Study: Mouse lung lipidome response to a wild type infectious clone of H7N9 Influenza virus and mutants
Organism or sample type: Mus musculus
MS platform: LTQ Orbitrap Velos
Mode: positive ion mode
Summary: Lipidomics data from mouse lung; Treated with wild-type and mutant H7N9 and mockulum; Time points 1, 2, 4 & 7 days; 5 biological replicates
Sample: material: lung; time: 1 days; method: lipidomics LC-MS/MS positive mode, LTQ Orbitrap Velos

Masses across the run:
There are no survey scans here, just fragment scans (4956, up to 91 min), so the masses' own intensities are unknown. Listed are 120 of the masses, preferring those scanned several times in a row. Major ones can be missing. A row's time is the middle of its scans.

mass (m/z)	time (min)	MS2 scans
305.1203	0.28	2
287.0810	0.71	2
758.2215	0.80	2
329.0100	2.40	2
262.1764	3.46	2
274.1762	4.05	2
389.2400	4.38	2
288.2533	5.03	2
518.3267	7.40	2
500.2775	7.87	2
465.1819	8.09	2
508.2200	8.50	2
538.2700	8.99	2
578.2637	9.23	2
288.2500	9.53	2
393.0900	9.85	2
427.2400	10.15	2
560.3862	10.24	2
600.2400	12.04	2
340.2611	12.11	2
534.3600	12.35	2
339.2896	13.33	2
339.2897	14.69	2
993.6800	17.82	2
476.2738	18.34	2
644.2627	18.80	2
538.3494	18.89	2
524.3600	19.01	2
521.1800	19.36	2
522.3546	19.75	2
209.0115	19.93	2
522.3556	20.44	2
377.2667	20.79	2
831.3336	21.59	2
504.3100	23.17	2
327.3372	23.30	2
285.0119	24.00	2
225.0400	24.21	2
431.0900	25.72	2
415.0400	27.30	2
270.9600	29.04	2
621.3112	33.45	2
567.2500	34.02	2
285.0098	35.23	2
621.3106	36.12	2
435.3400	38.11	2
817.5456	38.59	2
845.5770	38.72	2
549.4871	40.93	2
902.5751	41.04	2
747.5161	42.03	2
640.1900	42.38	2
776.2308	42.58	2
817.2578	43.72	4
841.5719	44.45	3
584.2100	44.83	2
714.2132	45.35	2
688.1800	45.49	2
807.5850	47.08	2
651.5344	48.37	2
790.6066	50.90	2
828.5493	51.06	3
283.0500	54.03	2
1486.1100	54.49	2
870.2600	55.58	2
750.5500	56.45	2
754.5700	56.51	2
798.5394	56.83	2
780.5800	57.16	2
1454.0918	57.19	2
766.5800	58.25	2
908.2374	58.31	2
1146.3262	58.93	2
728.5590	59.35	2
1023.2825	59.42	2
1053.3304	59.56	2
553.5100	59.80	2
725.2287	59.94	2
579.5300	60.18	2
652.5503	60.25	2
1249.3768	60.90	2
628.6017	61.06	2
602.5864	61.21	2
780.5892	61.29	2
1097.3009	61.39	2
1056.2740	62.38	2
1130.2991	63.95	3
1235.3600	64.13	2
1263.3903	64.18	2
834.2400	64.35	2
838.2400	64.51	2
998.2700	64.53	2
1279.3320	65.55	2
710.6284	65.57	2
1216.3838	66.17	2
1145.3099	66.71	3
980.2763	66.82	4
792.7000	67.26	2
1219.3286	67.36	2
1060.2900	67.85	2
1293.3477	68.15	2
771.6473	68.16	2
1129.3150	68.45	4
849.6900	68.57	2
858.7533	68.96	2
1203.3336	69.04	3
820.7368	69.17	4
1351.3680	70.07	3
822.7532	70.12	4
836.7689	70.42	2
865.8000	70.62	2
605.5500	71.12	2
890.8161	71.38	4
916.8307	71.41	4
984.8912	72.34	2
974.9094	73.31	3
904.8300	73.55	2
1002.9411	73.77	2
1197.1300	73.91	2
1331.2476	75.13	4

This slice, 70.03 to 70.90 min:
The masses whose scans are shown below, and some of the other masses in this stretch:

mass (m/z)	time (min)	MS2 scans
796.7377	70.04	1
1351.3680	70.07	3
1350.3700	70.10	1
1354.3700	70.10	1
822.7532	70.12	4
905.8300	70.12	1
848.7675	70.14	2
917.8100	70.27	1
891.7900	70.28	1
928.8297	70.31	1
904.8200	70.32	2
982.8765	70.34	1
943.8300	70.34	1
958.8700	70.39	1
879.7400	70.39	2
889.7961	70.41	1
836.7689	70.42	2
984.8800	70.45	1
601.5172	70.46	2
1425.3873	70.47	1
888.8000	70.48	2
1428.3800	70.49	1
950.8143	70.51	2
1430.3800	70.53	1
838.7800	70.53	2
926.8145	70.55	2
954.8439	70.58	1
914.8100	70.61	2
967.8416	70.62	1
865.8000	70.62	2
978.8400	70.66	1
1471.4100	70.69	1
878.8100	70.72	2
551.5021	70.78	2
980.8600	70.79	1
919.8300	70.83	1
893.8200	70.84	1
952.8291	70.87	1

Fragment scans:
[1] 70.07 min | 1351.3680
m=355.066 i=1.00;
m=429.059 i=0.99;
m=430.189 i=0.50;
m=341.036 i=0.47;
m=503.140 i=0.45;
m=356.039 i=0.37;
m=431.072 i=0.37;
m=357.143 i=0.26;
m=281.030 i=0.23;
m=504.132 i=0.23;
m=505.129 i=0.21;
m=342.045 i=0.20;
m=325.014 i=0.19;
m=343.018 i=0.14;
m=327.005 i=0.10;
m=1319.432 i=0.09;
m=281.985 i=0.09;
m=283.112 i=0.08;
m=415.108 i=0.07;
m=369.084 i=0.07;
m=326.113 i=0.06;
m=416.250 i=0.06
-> Likely siloxane background ion. A better scan would help confirm this.

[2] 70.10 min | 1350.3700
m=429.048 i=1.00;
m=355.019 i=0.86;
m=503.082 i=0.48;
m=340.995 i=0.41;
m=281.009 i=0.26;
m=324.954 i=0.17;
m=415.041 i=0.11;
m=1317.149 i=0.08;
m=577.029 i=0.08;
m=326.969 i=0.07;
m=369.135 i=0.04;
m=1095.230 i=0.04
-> Likely siloxane background ion. A better scan would help confirm this.

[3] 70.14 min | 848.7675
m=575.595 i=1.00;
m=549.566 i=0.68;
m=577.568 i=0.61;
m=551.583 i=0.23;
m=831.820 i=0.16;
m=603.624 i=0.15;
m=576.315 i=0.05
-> Composition C53H102NO6+; not identified further. A better scan would help confirm this.

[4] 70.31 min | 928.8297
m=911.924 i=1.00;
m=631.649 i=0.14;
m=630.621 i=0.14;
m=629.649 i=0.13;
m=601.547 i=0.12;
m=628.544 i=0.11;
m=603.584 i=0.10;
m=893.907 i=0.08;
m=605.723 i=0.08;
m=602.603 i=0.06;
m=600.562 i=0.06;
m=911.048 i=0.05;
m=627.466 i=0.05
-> Tentative composition C59H110NO6+. Much of the strong signal is not assigned to this ion.

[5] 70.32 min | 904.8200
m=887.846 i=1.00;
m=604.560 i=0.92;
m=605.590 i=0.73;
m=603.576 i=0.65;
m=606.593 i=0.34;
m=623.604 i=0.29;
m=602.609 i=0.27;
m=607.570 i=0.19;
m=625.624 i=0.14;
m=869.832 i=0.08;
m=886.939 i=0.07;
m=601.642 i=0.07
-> Tentative composition C57H108NO6+. The selected precursor is its M+2 isotope peak.

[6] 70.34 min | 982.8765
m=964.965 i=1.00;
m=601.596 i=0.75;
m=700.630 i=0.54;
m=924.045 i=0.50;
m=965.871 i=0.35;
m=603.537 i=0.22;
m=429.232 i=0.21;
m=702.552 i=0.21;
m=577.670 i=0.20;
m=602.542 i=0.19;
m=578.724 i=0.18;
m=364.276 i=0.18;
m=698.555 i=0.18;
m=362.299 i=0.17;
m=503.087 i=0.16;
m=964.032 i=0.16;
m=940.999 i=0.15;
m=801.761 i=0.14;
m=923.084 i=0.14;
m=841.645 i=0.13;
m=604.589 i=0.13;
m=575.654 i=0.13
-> Tentative composition C63H116NO6+.

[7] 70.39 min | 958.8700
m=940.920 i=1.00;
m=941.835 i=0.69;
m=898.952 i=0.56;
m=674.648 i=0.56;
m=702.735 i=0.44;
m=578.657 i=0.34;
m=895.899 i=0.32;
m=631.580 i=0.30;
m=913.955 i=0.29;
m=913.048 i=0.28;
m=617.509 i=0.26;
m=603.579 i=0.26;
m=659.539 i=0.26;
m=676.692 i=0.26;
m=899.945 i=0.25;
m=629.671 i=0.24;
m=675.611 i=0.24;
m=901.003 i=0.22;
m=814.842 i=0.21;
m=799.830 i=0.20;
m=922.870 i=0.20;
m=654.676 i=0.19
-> Tentative composition C61H114NO6+. The selected precursor is its M+2 isotope peak.

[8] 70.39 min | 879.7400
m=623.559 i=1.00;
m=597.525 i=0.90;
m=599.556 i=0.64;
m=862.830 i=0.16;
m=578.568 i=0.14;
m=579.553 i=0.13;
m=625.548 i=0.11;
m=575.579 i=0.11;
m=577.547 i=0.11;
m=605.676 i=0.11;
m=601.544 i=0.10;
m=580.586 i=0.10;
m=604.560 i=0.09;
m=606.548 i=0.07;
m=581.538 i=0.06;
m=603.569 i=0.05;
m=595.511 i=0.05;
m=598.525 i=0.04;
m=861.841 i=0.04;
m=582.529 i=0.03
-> Ion C55H100NaO6+, likely [M+Na]+ of C55H100O6; structure open. Class: Glycerolipids. A better scan would help confirm this.
Assigned peaks:
- 575.579 C39H75O2+
- 579.553 C41H71O+
- 595.511 C40H67O3+

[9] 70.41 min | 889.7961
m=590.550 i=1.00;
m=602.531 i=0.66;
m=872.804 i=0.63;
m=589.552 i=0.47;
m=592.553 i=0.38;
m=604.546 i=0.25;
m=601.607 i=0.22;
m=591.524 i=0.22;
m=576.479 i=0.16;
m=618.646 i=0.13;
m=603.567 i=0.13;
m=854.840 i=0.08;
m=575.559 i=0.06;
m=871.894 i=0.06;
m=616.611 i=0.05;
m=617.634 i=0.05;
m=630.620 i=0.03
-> Tentative composition C55H105N2O6+. This ion alone may not settle the call.
Assigned peaks:
- 589.552 C34H73N2O5+
- 590.550 C38H72NO3+
- 591.524 C37H69NO4+•
- 602.531 C39H70O4+•
- 603.567 C35H75N2O5+
- 604.546 C39H72O4+•
- 617.634 C41H81N2O+

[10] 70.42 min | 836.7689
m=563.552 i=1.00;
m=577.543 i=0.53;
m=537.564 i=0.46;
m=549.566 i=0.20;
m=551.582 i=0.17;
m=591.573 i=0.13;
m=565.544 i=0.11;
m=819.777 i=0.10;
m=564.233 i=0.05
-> Composition C52H102NO6+; not identified further. A better scan would help confirm this.

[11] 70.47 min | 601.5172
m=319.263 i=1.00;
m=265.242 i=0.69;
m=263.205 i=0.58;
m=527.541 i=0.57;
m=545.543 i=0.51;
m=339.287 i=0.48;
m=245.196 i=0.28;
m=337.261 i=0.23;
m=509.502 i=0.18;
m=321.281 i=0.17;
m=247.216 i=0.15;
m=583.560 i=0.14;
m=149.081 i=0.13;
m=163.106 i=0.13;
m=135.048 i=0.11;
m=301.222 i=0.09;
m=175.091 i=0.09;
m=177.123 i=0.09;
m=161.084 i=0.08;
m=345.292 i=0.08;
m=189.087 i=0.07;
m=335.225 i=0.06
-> Tentative composition C39H69O4+.

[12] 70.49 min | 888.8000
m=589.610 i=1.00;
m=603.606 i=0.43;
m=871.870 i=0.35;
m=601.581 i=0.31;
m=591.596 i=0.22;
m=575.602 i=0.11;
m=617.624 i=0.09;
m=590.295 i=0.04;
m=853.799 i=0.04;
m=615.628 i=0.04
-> Tentative composition C56H106NO6+.

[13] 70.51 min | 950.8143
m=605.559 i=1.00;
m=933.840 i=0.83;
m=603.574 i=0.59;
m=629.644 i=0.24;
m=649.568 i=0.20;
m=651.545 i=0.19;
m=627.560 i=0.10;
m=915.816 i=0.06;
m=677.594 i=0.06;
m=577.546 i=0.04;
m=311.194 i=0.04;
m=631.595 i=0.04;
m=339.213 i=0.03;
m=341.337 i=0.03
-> Tentative composition C61H108NO6+.

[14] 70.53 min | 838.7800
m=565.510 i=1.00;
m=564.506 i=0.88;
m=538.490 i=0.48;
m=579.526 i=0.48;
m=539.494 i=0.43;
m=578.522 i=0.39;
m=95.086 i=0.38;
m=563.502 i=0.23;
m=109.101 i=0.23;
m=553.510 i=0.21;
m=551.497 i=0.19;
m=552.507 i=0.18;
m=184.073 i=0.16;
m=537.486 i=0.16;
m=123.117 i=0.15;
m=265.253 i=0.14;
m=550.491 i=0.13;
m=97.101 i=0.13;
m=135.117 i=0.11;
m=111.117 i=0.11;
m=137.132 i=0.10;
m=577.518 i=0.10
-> Small ions: 137.132 C10H17+, 135.117 C10H15+, 123.117 C9H15+, 111.117 C8H15+, 109.101 C8H13+, 97.101 C7H13+, 95.086 C7H11+. No formula scored well. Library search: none.

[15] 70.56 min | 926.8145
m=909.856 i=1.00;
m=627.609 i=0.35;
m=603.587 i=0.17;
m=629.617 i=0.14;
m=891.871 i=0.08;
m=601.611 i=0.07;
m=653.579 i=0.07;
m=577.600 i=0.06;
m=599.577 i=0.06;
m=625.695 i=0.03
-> Composition C59H108NO6+; not identified further. A better scan would help confirm this. Much of the strong signal is not assigned to this ion.

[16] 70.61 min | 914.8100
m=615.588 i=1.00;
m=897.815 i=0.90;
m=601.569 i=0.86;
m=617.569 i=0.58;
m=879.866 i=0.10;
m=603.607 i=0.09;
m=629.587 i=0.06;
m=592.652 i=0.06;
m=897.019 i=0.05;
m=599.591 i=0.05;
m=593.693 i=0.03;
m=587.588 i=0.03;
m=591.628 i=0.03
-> Tentative composition C58H106NO6+. The selected precursor is its M+2 isotope peak.

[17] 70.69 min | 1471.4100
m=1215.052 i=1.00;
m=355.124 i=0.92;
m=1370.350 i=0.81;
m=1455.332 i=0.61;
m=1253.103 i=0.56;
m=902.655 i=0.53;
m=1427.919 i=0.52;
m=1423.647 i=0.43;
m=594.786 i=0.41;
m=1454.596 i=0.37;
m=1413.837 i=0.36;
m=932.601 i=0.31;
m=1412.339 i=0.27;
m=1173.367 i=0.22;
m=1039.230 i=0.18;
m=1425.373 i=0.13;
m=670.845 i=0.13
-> Precursor loses C2H6O to 1425.373, C3H9N to 1412.339. No formula scored well. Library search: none.

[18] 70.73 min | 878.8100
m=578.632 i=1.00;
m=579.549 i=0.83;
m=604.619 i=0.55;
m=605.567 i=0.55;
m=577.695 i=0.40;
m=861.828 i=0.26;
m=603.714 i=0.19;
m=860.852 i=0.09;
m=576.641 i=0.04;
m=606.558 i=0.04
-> Tentative composition C55H106NO6+. The selected precursor is its M+2 isotope peak.

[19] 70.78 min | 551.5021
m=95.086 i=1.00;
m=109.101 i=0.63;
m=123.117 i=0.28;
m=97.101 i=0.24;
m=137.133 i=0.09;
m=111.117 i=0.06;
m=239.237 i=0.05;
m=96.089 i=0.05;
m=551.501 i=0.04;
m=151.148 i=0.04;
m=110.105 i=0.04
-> Composition C35H67O4+; not identified further. Class: Glycerolipids.
Assigned peaks:
- 95.086 C7H11+
- 97.101 C7H13+
- 109.101 C8H13+
- 111.117 C8H15+
- 123.117 C9H15+
- 137.133 C10H17+
- 239.237 C16H31O+
- 551.501 C35H67O4+ (precursor)

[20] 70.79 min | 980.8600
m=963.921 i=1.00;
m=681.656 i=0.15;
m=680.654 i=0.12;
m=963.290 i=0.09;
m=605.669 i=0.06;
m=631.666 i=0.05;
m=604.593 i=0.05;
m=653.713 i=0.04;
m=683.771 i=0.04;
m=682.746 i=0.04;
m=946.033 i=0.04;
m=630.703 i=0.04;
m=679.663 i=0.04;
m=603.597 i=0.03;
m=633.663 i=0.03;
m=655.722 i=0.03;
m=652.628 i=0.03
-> Tentative composition C63H114NO6+. A better scan would help confirm this. Much of the strong signal is not assigned to this ion.

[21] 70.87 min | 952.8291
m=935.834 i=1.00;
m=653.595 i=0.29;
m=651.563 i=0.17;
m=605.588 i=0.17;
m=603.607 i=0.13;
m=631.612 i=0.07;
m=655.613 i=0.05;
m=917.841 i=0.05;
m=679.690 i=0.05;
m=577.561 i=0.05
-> Tentative composition C61H110NO6+. A better scan would help confirm this.
Assigned peaks:
- 603.607 C41H79O2+
- 605.588 C40H77O3+
- 935.834 C61H109NO5+•

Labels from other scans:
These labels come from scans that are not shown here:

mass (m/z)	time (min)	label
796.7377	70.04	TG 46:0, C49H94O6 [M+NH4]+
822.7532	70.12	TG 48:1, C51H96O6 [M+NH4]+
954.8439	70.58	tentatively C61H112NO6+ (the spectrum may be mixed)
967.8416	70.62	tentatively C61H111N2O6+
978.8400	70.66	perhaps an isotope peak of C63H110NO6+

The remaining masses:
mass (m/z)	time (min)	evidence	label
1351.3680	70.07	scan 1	probably a siloxane background ion
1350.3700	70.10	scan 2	probably a siloxane background ion
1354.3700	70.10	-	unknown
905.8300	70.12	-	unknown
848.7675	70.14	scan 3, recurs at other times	probably C53H102NO6+ (perhaps background, or a peak's tail)
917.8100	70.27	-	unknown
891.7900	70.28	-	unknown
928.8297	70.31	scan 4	tentatively C59H110NO6+ (the spectrum may be mixed)
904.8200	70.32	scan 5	perhaps an isotope peak of C57H108NO6+
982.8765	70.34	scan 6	tentatively C63H116NO6+
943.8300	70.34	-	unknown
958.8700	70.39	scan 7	perhaps an isotope peak of C61H114NO6+
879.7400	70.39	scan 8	probably C55H100O6 [M+Na]+
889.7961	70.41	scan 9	tentatively C55H105N2O6+
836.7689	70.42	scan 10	probably C52H102NO6+
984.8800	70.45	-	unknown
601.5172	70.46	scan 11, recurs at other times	tentatively C39H69O4+ (perhaps background, or a peak's tail)
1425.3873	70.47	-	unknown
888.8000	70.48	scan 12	tentatively C56H106NO6+
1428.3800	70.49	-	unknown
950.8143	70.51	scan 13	tentatively C61H108NO6+
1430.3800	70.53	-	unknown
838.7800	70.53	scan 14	unknown
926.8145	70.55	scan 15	probably C59H108NO6+ (the spectrum may be mixed)
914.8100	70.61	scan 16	perhaps an isotope peak of C58H106NO6+
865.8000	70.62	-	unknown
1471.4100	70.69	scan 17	unknown
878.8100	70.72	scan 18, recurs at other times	perhaps an isotope peak of C55H106NO6+ (perhaps background, or a peak's tail)
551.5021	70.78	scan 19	C35H67O4+
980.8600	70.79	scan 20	tentatively C63H114NO6+ (the spectrum may be mixed)
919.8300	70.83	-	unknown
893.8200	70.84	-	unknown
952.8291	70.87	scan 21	tentatively C61H110NO6+